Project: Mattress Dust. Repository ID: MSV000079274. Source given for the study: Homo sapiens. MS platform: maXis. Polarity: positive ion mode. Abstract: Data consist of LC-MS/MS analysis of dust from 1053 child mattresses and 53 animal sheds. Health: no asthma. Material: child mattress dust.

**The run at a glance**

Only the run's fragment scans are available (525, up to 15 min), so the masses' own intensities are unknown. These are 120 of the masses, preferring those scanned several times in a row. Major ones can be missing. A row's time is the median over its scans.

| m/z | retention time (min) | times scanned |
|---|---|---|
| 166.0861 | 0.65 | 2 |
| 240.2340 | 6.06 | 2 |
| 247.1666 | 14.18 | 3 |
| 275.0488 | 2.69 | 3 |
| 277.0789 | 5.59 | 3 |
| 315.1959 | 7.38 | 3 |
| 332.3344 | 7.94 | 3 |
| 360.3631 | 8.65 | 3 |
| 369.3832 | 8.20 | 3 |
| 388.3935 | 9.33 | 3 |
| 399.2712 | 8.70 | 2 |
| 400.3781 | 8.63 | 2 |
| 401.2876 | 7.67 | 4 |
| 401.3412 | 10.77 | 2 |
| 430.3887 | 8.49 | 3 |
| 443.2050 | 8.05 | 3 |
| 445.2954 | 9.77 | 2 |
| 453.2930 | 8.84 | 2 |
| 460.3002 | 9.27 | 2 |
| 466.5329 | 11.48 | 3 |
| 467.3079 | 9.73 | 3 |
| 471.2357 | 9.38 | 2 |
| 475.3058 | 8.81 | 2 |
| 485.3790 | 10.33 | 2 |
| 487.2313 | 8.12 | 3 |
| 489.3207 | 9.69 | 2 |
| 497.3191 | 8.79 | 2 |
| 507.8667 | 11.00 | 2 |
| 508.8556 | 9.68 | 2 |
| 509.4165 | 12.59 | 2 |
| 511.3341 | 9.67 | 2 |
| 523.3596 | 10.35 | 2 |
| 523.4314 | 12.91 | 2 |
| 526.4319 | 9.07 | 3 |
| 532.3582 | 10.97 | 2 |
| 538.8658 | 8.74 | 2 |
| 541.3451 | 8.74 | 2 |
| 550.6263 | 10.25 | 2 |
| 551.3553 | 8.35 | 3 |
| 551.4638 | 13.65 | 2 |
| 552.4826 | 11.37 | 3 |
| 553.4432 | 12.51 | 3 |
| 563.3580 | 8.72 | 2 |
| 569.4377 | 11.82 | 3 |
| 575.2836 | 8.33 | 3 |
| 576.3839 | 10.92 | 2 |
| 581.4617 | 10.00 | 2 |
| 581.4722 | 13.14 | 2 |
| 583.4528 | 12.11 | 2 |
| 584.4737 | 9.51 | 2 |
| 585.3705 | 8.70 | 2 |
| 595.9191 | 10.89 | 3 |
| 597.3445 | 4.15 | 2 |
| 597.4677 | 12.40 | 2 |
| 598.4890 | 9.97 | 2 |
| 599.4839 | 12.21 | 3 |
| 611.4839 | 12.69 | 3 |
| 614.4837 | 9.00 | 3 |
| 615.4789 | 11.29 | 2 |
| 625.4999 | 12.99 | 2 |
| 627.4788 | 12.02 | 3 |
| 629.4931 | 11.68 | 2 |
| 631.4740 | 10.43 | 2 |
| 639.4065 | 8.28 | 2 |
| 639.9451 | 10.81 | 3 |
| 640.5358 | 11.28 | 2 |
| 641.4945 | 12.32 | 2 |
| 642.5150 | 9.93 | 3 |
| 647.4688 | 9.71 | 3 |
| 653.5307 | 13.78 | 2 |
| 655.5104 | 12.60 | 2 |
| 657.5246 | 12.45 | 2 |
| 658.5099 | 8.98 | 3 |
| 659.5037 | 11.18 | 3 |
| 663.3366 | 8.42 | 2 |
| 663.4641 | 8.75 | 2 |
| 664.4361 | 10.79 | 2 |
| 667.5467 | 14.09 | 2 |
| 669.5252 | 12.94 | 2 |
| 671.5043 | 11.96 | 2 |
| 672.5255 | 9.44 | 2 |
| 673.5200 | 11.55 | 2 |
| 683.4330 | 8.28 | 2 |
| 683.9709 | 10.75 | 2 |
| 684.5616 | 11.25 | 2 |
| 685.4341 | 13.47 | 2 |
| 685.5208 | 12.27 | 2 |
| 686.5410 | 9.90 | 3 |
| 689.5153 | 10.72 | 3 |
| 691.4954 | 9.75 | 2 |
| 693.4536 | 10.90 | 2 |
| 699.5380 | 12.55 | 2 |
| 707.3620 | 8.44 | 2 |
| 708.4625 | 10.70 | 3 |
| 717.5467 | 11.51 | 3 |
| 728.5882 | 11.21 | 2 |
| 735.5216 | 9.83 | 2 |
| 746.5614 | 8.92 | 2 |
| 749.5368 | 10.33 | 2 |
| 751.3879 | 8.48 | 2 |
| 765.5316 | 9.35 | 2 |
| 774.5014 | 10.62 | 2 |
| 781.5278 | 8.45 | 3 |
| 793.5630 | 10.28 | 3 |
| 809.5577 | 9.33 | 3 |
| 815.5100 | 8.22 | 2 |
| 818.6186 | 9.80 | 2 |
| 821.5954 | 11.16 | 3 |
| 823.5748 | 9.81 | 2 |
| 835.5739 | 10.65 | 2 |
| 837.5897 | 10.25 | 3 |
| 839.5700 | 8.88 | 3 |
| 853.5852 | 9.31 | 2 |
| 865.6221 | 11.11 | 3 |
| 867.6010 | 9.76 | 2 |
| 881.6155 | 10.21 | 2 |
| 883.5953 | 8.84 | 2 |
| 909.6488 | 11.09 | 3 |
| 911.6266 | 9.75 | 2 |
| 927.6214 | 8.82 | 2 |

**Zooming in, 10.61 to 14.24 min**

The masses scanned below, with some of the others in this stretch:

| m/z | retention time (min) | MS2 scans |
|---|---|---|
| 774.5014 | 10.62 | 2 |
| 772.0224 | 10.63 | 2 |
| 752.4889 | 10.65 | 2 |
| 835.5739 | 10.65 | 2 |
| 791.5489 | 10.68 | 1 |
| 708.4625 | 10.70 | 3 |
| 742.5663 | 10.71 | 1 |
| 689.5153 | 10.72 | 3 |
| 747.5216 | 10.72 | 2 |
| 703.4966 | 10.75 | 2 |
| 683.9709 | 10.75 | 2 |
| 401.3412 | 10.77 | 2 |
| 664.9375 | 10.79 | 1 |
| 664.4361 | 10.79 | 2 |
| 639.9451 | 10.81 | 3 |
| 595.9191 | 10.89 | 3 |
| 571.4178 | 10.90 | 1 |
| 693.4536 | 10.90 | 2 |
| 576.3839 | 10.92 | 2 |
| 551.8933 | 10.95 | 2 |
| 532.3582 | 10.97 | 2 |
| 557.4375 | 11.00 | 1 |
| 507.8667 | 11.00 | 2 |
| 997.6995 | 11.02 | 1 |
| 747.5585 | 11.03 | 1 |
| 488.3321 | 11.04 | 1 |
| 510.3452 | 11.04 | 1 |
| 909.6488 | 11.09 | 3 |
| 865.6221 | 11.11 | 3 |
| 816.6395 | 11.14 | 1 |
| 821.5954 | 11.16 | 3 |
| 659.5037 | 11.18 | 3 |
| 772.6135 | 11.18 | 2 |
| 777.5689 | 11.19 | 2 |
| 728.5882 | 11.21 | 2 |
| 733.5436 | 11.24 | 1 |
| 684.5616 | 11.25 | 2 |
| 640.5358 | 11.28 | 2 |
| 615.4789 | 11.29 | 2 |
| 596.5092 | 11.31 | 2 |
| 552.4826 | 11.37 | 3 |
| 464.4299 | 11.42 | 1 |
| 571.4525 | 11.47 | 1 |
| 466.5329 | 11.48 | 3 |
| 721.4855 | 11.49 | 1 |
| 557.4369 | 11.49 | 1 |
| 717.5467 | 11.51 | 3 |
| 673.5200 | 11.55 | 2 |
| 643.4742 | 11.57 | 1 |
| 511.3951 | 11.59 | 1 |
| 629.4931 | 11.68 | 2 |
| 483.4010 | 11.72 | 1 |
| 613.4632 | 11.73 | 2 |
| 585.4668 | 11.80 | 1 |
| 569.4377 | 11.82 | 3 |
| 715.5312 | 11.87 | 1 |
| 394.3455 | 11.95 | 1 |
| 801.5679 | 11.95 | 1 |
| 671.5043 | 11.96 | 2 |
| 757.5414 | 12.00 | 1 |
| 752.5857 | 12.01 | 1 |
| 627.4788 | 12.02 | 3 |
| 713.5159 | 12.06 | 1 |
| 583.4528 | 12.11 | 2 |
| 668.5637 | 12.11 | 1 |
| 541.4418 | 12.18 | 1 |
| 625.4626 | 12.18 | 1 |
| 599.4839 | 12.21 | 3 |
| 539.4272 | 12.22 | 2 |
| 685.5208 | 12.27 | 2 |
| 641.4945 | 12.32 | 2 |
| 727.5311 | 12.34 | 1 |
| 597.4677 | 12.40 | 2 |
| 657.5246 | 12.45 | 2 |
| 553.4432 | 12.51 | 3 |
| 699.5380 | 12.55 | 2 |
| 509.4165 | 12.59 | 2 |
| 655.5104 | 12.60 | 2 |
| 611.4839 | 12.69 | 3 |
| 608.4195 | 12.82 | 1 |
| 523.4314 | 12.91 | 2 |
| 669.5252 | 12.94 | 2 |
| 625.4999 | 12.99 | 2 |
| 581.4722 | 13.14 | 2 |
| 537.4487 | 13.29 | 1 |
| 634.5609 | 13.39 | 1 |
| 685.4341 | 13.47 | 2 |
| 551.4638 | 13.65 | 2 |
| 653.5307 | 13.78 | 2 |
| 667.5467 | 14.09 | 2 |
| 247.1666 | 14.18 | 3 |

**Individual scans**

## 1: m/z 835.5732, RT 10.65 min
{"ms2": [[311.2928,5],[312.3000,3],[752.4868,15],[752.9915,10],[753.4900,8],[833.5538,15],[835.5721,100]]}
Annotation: C42H84NaO14+; most likely C42H84O14 as [M+Na]+. No structure assigned. (p = 0.71).
Structure candidates for C42H84O14 [M+Na]+, most likely first: CCCCCCCCCCCCCCCCCC(=O)OCCOCCOCCOCCOCCOCCOCCOCCOCCOCCOCCOCCO: 0.51; other: 0.49
Peaks: 835.5721: precursor; 311.2928: C20H39O2+

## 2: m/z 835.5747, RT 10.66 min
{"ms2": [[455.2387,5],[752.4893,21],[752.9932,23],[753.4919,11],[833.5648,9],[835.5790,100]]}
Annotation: Tentative composition C42H84NaO14+. A better scan would help confirm this. (p = 0.73).
Structure candidates for C42H84O14 [M+Na]+, most likely first: CCCCCCCCCCCCCCCCCC(=O)OCCOCCOCCOCCOCCOCCOCCOCCOCCOCCOCCOCCO: 0.32; other: 0.68

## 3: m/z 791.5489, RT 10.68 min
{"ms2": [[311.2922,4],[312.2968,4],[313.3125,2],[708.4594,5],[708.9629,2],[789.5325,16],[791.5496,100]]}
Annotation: Ion formula C40H80NaO13+; adduct and structure open. This ion alone may not settle the call.

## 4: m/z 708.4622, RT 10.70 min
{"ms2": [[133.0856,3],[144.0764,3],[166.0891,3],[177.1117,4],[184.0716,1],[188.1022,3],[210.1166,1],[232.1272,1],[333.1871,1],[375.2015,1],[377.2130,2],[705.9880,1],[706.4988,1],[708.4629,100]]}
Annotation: Tentative formulas, best first: C39H67NO8P+, score 0.10. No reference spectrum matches.

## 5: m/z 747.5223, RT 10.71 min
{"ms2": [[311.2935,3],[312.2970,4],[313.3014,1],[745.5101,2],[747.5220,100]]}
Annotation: C38H76NaO12+; most likely C38H76O12 as [M+Na]+. No structure assigned.

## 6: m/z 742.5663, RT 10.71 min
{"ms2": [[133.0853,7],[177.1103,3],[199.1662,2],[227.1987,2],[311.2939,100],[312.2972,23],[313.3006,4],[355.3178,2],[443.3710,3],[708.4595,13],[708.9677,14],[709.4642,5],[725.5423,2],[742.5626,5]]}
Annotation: Comes out with scan 5, and together they fit one molecule, C38H76O12, as [M+Na]+ there and [M+NH4]+ here. [M+NH4]+ of C38H76O12; a weak lead is CCCCCCCCCCCCCCCCCC(=O)OCCOCCOCCOCCOCCOCCOCCOCCOCCOCCO or something close to it. (p = 0.67). Likely class: Fatty Acyls.
Peaks: 742.5626: precursor; 311.2939: C20H39O2+; 133.0853: C6H13O3+

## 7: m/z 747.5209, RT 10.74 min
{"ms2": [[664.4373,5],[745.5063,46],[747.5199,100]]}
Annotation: Appears at about the same time as scan 6, and the two masses fit one molecule, C38H76O12, as [M+NH4]+ there and [M+Na]+ here. The ion is then C38H76NaO12+.

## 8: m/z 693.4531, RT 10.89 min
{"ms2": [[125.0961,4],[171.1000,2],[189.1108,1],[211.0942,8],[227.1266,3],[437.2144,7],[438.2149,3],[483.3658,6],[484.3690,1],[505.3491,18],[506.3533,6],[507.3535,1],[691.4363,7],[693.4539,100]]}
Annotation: Tentative composition C37H66NaO10+.
Peaks: 693.4539: precursor; 437.2144: C21H34NaO8+; 189.1108: C9H17O4+; 125.0961: C8H13O+

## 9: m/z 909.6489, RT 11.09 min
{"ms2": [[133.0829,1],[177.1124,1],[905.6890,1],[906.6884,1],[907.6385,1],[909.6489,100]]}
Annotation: Tentative composition C46H94NaO15+. This ion alone may not settle the call.

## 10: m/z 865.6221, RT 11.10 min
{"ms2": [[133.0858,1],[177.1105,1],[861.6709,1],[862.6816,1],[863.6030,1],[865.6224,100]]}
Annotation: Tentative composition C44H90NaO14+. This ion alone may not settle the call.

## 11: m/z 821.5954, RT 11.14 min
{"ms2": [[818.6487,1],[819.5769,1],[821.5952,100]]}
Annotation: Tentative composition C42H86NaO13+. A better scan would help confirm this.

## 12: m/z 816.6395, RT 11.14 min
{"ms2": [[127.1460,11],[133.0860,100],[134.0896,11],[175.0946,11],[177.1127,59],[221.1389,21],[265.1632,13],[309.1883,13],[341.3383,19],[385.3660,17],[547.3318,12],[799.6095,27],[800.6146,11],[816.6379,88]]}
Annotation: [M+NH4]+ of C42H86O13; a weak lead is CCCCCCCCCCCCCCCCCCOCCOCCOCCOCCOCCOCCOCCOCCOCCOCCOCCOCCO or something close to it. (p = 0.51).
Structure candidates for C42H86O13 [M+NH4]+, most likely first: CCCCCCCCCCCCCCCCCCOCCOCCOCCOCCOCCOCCOCCOCCOCCOCCOCCOCCO: 0.40; CC(CCC(COCCOCCOCCOCCOCCOCCOCCOCCOCCOCCOCCOCCO)C(C)CC(C)(C)C)CC(C)(C)C: 0.03; other: 0.57
Peaks: 816.6379: precursor; 799.6095: C42H87O13+ (loss of NH3); 547.3318: C24H51O13+; 385.3660: C24H49O3+; 341.3383: C22H45O2+; 265.1632: C12H25O6+; 221.1389: C10H21O5+; 175.0946: C8H15O4+; 133.0860: C6H13O3+

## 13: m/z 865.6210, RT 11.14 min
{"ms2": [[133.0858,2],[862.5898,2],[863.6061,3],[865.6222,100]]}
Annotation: Tentative composition C44H90NaO14+. This ion alone may not settle the call.

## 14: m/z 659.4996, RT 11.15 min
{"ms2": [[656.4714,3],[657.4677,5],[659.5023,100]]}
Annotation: Tentative composition C39H72KO5+. This ion alone may not settle the call.

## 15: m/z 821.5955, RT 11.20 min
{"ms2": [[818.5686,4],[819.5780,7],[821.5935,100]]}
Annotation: Appears at about the same time as scan 12, and the two masses fit one molecule, C42H86O13, as [M+NH4]+ there and [M+Na]+ here. That would make the ion C42H86NaO13+.

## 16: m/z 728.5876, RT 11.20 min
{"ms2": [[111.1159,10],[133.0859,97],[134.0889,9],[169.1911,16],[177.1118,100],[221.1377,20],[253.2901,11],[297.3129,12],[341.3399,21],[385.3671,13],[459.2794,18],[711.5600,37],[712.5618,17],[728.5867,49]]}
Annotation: C38H82NO11+; most likely C38H78O11 as [M+NH4]+. No structure assigned. A better scan would help confirm this. (p = 0.81).
Structure candidates for C38H78O11 [M+NH4]+, most likely first: CCCCCCCCCCCCCCCCCCOCCOCCOCCOCCOCCOCCOCCOCCOCCOCCO: 0.31; other: 0.69
Peaks: 728.5867: precursor; 711.5600: C38H79O11+ (loss of NH3); 459.2794: C20H43O11+; 385.3671: C24H49O3+; 341.3399: C22H45O2+; 297.3129: C20H41O+; 253.2901: C18H37+; 111.1159: C8H15+

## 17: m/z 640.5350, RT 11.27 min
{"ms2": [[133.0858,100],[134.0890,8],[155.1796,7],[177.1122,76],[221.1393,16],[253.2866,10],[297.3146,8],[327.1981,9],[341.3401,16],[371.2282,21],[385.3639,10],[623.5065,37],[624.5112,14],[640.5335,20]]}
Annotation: [M+NH4]+ of C34H70O9; a weak lead is CCCCCCCCCCCCCCCCCCOCCOCCOCCOCCOCCOCCOCCOCCO or something close to it. (p = 0.52).
Peaks: 640.5335: precursor; 623.5065: C34H71O9+ (loss of NH3); 371.2282: C16H35O9+; 341.3401: C22H45O2+; 297.3146: C20H41O+; 253.2866: C18H37+; 155.1796: C11H23+

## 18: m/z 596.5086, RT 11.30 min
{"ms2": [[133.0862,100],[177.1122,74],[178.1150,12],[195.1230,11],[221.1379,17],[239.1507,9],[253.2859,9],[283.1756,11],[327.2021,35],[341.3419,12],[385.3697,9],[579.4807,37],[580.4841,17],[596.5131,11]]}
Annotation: [M+NH4]+ of C32H66O8; a weak lead is CCCCCCCCCCCCCCCCCCOCCOCCOCCOCCOCCOCCOCCO or something close to it. (p = 0.52). Likely class: Organooxygen compounds.
Peaks: 596.5131: precursor; 579.4807: C32H67O8+ (loss of NH3); 327.2021: C14H31O8+; 283.1756: C12H27O7+; 253.2859: C18H37+; 239.1507: C10H23O6+; 195.1230: C8H19O5+

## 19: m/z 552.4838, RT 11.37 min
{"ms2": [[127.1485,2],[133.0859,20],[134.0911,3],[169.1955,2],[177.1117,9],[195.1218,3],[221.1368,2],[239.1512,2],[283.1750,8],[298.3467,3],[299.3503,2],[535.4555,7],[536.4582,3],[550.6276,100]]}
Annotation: C30H66NO7+; most likely C30H62O7 as [M+NH4]+. No structure assigned. Much of the strong signal is not assigned to this ion.

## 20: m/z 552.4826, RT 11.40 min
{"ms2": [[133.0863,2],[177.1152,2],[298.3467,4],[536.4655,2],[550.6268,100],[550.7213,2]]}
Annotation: Ion formula C30H66NO7+; adduct and structure open. A better scan would help confirm this. Much of the strong signal is not assigned to this ion.

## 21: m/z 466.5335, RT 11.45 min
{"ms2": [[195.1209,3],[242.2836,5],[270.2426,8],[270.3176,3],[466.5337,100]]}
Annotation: Tentative composition C32H68N+.

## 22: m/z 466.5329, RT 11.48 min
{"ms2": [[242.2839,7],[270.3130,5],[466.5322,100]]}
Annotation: Ion formula C32H68N+; adduct and structure open. (p = 0.95). Likely class: Organonitrogen compounds. A better scan would help confirm this.
Peaks: 466.5322: precursor; 270.3130: C18H40N+; 242.2839: C16H36N+

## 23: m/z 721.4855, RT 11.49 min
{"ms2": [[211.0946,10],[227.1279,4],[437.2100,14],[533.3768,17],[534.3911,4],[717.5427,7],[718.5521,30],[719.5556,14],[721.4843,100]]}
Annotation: Tentative composition C39H70NaO10+. A better scan would help confirm this.

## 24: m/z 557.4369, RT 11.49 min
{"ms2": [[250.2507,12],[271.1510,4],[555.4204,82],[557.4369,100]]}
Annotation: Ion formula C30H62NaO7+; adduct and structure open. This ion alone may not settle the call.

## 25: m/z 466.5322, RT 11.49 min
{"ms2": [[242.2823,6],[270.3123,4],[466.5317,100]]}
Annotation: Ion formula C32H68N+; adduct and structure open. A better scan would help confirm this. (p = 0.95).
Peaks: 466.5317: precursor; 270.3123: C18H40N+; 242.2823: C16H36N+

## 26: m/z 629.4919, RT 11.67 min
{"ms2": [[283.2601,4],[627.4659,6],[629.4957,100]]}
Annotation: Tentative composition C38H70KO4+. This ion alone may not settle the call.

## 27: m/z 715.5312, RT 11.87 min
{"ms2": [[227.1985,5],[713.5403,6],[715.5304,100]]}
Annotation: Ion formula C38H76NaO10+; adduct and structure open. This ion alone may not settle the call.

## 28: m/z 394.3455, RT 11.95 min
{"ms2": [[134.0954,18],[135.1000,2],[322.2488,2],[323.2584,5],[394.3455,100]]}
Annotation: Likely DODPA, CC(C)(C)CC(C)(C)c1ccc(Nc2ccc(C(C)(C)CC(C)(C)C)cc2)cc1 (C28H43N, [M+H]+). (p = 0.71). Likely class: Benzene and substituted derivatives.
Structure candidates for C28H43N [M+H]+, most likely first: DODPA, CC(C)(C)CC(C)(C)c1ccc(Nc2ccc(C(C)(C)CC(C)(C)C)cc2)cc1: 0.71; CCCCCC(C)(C)c1ccc(Nc2ccc(C(C)(C)CCCCC)cc2)cc1: 0.12; CCC(C)(C)C(C)(C)c1ccc(Nc2ccc(C(C)(C)C(C)(C)CC)cc2)cc1: 0.04; other: 0.13
Peaks: 394.3455: precursor; 134.0954: C9H12N+

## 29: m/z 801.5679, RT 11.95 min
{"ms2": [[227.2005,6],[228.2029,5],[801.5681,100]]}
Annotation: [M+Na]+ of C42H82O12; a weak lead is CCCCCCCCCCCC(=O)OCCOCCOCCOCCOCCOCCOCCOCCOCCOC(=O)CCCCCCCCCCC or something close to it. This ion alone may not settle the call. (p = 0.50).
Peaks: 801.5681: precursor; 227.2005: C14H27O2+

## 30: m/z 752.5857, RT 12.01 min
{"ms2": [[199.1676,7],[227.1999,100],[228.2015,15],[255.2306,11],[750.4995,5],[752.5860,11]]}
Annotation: [M+NH4]+ of C40H78O11; a weak lead is CCCCCCCCCCCC(=O)OCCOCCOCCOCCOCCOCCOCCOCCOC(=O)CCCCCCCCCCC or something close to it. (p = 0.67).
Peaks: 752.5860: precursor; 255.2306: C16H31O2+; 227.1999: C14H27O2+; 199.1676: C12H23O2+

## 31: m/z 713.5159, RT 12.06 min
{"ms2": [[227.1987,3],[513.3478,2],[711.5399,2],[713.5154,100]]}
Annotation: Tentative composition C38H74NaO10+. This ion alone may not settle the call.

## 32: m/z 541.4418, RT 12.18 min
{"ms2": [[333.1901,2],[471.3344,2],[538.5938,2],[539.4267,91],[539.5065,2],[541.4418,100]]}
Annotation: Tentative formulas, best first: C39H57O+, score 0.26. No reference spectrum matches.

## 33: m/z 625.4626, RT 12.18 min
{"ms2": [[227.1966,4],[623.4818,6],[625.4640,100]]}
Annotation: Ion formula C34H66NaO8+; adduct and structure open. This ion alone may not settle the call.

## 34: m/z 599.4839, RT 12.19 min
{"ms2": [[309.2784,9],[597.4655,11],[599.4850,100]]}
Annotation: Tentative composition C35H67O7+. A better scan would help confirm this.

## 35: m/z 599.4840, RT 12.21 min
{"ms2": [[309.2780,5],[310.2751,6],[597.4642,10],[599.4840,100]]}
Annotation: Tentative composition C35H67O7+. A better scan would help confirm this.

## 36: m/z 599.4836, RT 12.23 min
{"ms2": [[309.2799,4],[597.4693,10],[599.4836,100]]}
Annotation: Tentative composition C35H67O7+. A better scan would help confirm this.

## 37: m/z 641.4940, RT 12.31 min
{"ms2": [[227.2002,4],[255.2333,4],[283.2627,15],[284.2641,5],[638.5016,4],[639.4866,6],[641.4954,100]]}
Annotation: Tentative composition C35H70NaO8+. A better scan would help confirm this. (p = 0.69).
Structure candidates for C35H70O8 [M+Na]+, most likely first: CCCCCCCCCCCCCCCC(=O)OCCOCCOCCOCCOCCOCCOCCCCCCC: 0.29; other: 0.71
Peaks: 641.4954: precursor; 283.2627: C18H35O2+; 255.2333: C16H31O2+; 227.2002: C14H27O2+

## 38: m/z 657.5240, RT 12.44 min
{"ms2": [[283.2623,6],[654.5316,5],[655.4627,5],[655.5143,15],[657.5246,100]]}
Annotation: Tentative composition C40H74KO4+. This ion alone may not settle the call.

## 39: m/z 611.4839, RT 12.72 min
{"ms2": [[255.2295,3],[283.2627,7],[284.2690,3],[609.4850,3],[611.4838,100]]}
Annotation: Tentative composition C34H68NaO7+. (p = 0.66).
Structure candidates for C34H68O7 [M+Na]+, most likely first: CCCCCCCCCCCCCCCC(=O)OCCOCCOCCOCCOCCOCCCCCCCC: 0.18; CCCCCCCCCCCCCCCCCC(=O)OCCOCCOCCOCCOCCOCCCCCC: 0.12; other: 0.70
Peaks: 611.4838: precursor; 283.2627: C18H35O2+; 255.2295: C16H31O2+

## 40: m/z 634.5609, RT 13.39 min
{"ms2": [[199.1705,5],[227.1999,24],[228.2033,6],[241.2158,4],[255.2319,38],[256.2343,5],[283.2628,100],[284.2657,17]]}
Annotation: Tentative composition C36H76NO7+. (p = 0.66).
Structure candidates for C36H72O7 [M+NH4]+, most likely first: CCCCCCCCCCCCCCCC(=O)OCCOCCOCCOCCOCCOCCCCCCCCCC: 0.42; other: 0.58
Peaks: 283.2628: C18H35O2+; 255.2319: C16H31O2+; 241.2158: C15H29O2+; 227.1999: C14H27O2+; 199.1705: C12H23O2+

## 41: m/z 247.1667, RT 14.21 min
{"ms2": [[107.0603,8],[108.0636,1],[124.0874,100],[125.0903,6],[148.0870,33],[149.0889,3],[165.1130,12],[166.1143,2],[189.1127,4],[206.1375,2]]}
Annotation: Tentative composition C12H19N6+. (p = 0.74).
Peaks: 165.1130: C8H13N4+ (loss of C4H6N2); 148.0870: C8H10N3+ (loss of C4H9N3); 124.0874: C6H10N3+; 107.0603: C6H7N2+

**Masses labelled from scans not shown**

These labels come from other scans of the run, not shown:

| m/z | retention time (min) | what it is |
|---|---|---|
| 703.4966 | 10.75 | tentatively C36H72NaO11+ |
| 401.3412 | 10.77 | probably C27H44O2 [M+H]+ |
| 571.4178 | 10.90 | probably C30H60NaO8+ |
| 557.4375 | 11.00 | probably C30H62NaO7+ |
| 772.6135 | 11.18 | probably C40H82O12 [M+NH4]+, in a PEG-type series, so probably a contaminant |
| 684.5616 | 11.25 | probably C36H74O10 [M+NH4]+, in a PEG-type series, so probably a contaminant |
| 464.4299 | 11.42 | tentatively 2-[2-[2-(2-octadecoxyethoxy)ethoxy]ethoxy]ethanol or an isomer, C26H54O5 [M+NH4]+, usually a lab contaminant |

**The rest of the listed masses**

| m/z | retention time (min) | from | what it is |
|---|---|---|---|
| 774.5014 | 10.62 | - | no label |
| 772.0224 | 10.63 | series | probably an ethoxylated polymer, in a series with steps of C2H4O |
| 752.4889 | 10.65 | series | probably an ethoxylated polymer, in a series with steps of C2H4O |
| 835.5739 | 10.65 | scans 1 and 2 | probably C42H84O14 [M+Na]+ |
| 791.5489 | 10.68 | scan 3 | probably C40H80NaO13+ |
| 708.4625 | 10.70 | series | probably an ethoxylated polymer, in a series with steps of C2H4O |
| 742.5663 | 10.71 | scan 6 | tentatively CCCCCCCCCCCCCCCCCC(=O)OCCOCCOCCOCCOCCOCCOCCOCCOCCOCCO or an isomer, C38H76O12 [M+NH4]+, usually a lab contaminant |
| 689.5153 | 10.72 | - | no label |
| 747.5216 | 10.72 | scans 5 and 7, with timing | probably [M+Na]+ of the molecule that gives 742.5663 (C38H76O12), usually a lab contaminant |
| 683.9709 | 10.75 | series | probably an ethoxylated polymer, in a series with steps of C2H4O |
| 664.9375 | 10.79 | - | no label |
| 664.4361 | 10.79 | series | probably an ethoxylated polymer, in a series with steps of C2H4O |
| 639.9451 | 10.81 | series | probably an ethoxylated polymer, in a series with steps of C2H4O |
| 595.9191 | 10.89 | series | probably an ethoxylated polymer, in a series with steps of C2H4O |
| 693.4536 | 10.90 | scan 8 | tentatively C37H66NaO10+ |
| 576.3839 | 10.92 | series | probably an ethoxylated polymer, in a series with steps of C2H4O |
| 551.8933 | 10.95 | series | probably an ethoxylated polymer, in a series with steps of C2H4O |
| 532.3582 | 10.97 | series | probably an ethoxylated polymer, in a series with steps of C2H4O |
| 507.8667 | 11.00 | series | probably an ethoxylated polymer, in a series with steps of C2H4O |
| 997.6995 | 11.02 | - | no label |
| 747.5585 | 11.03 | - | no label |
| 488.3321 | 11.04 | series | probably an ethoxylated polymer, in a series with steps of C2H4O |
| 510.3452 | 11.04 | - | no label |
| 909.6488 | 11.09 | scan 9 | tentatively C46H94NaO15+ |
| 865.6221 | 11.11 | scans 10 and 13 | tentatively C44H90NaO14+ |
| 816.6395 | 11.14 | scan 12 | tentatively CCCCCCCCCCCCCCCCCCOCCOCCOCCOCCOCCOCCOCCOCCOCCOCCOCCOCCO or an isomer, C42H86O13 [M+NH4]+, usually a lab contaminant |
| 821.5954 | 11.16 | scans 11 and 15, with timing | probably [M+Na]+ of the molecule that gives 816.6395 (C42H86O13), usually a lab contaminant |
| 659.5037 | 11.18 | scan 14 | tentatively C39H72KO5+ |
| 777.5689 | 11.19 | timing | probably [M+Na]+ of the molecule that gives 772.6135 (C40H82O12), in a PEG-type series, so probably a contaminant |
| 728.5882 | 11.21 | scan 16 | probably C38H78O11 [M+NH4]+, in a PEG-type series, so probably a contaminant |
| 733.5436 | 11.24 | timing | probably [M+Na]+ of the molecule that gives 728.5882 (C38H78O11), in a PEG-type series, so probably a contaminant |
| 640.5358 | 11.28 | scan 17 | tentatively CCCCCCCCCCCCCCCCCCOCCOCCOCCOCCOCCOCCOCCOCCO or an isomer, C34H70O9 [M+NH4]+, usually a lab contaminant |
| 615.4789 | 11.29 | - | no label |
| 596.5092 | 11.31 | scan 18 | tentatively CCCCCCCCCCCCCCCCCCOCCOCCOCCOCCOCCOCCOCCO or an isomer, C32H66O8 [M+NH4]+, usually a lab contaminant |
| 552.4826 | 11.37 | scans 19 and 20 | probably C30H62O7 [M+NH4]+ (the spectrum may be mixed), in a PEG-type series, so probably a contaminant |
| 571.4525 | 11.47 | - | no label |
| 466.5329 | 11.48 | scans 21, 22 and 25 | tentatively C32H68N+ |
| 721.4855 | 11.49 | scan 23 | tentatively C39H70NaO10+ |
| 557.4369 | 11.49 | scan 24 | probably C30H62NaO7+ |
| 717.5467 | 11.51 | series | probably an ethoxylated polymer, in a series with steps of C2H4O |
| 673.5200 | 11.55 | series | probably an ethoxylated polymer, in a series with steps of C2H4O |
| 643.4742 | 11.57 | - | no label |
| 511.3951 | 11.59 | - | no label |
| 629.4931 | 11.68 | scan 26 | tentatively C38H70KO4+, in a PEG-type series, so probably a contaminant |
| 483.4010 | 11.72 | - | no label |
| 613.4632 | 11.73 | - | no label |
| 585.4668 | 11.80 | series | probably an ethoxylated polymer, in a series with steps of C2H4O |
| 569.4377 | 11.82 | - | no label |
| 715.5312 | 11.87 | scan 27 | probably C38H76NaO10+, in a PEG-type series, so probably a contaminant |
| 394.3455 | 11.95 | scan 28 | likely DODPA, C28H43N [M+H]+, usually a lab contaminant |
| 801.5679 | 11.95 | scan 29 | tentatively CCCCCCCCCCCC(=O)OCCOCCOCCOCCOCCOCCOCCOCCOCCOC(=O)CCCCCCCCCCC or an isomer, C42H82O12 [M+Na]+, usually a lab contaminant |
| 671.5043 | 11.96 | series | probably an ethoxylated polymer, in a series with steps of C2H4O |
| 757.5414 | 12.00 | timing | probably [M+Na]+ of the molecule that gives 752.5857 (C40H78O11), usually a lab contaminant |
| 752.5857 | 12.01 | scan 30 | tentatively CCCCCCCCCCCC(=O)OCCOCCOCCOCCOCCOCCOCCOCCOC(=O)CCCCCCCCCCC or an isomer, C40H78O11 [M+NH4]+, usually a lab contaminant |
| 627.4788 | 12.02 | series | probably an ethoxylated polymer, in a series with steps of C2H4O |
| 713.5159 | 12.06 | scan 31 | tentatively C38H74NaO10+ |
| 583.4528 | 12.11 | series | probably an ethoxylated polymer, in a series with steps of C2H4O |
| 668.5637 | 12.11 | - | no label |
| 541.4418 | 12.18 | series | probably an ethoxylated polymer, in a series with steps of C2H4O |
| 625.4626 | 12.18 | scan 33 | probably C34H66NaO8+ |
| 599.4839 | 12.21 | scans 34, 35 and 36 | tentatively C35H67O7+ |
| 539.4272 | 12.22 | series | probably an ethoxylated polymer, in a series with steps of C2H4O |
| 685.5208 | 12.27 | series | probably an ethoxylated polymer, in a series with steps of C2H4O |
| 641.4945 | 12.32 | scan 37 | tentatively C35H70NaO8+, in a PEG-type series, so probably a contaminant |
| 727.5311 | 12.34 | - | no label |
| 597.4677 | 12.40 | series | probably an ethoxylated polymer, in a series with steps of C2H4O |
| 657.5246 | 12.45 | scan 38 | tentatively C40H74KO4+ |
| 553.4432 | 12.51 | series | probably an ethoxylated polymer, in a series with steps of C2H4O |
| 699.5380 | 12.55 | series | probably an ethoxylated polymer, in a series with steps of C2H4O |
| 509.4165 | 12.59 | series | probably an ethoxylated polymer, in a series with steps of C2H4O |
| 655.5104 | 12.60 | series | probably an ethoxylated polymer, in a series with steps of C2H4O |
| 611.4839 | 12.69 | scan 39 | tentatively C34H68NaO7+, in a PEG-type series, so probably a contaminant |
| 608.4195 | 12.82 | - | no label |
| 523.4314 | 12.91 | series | probably an ethoxylated polymer, in a series with steps of C2H4O |
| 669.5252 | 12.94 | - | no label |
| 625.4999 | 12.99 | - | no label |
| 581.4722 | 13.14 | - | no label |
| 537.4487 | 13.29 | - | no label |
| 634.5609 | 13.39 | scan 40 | tentatively C36H76NO7+ |
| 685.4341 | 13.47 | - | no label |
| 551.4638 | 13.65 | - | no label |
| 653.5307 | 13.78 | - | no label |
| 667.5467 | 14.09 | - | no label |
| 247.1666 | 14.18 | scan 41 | tentatively C12H19N6+ |

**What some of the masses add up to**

- At 10.71 min, 2 masses probably come from one molecule, tentatively CCCCCCCCCCCCCCCCCC(=O)OCCOCCOCCOCCOCCOCCOCCOCCOCCOCCO or an isomer (C38H76O12), usually a lab contaminant: 742.5663 [M+NH4]+ and 747.5216 [M+Na]+.
- At 11.14 min, 2 masses probably come from one molecule, tentatively CCCCCCCCCCCCCCCCCCOCCOCCOCCOCCOCCOCCOCCOCCOCCOCCOCCOCCO or an isomer (C42H86O13), usually a lab contaminant: 816.6395 [M+NH4]+ and 821.5954 [M+Na]+.
- At 11.18 min, 2 masses probably come from one molecule, C40H82O12, in a PEG-type series, so probably a contaminant: 772.6135 [M+NH4]+ and 777.5689 [M+Na]+.
- At 11.21 min, 2 masses probably come from one molecule, C38H78O11, in a PEG-type series, so probably a contaminant: 728.5882 [M+NH4]+ and 733.5436 [M+Na]+.
- At 12.01 min, 2 masses probably come from one molecule, tentatively CCCCCCCCCCCC(=O)OCCOCCOCCOCCOCCOCCOCCOCCOC(=O)CCCCCCCCCCC or an isomer (C40H78O11), usually a lab contaminant: 752.5857 [M+NH4]+ and 757.5414 [M+Na]+.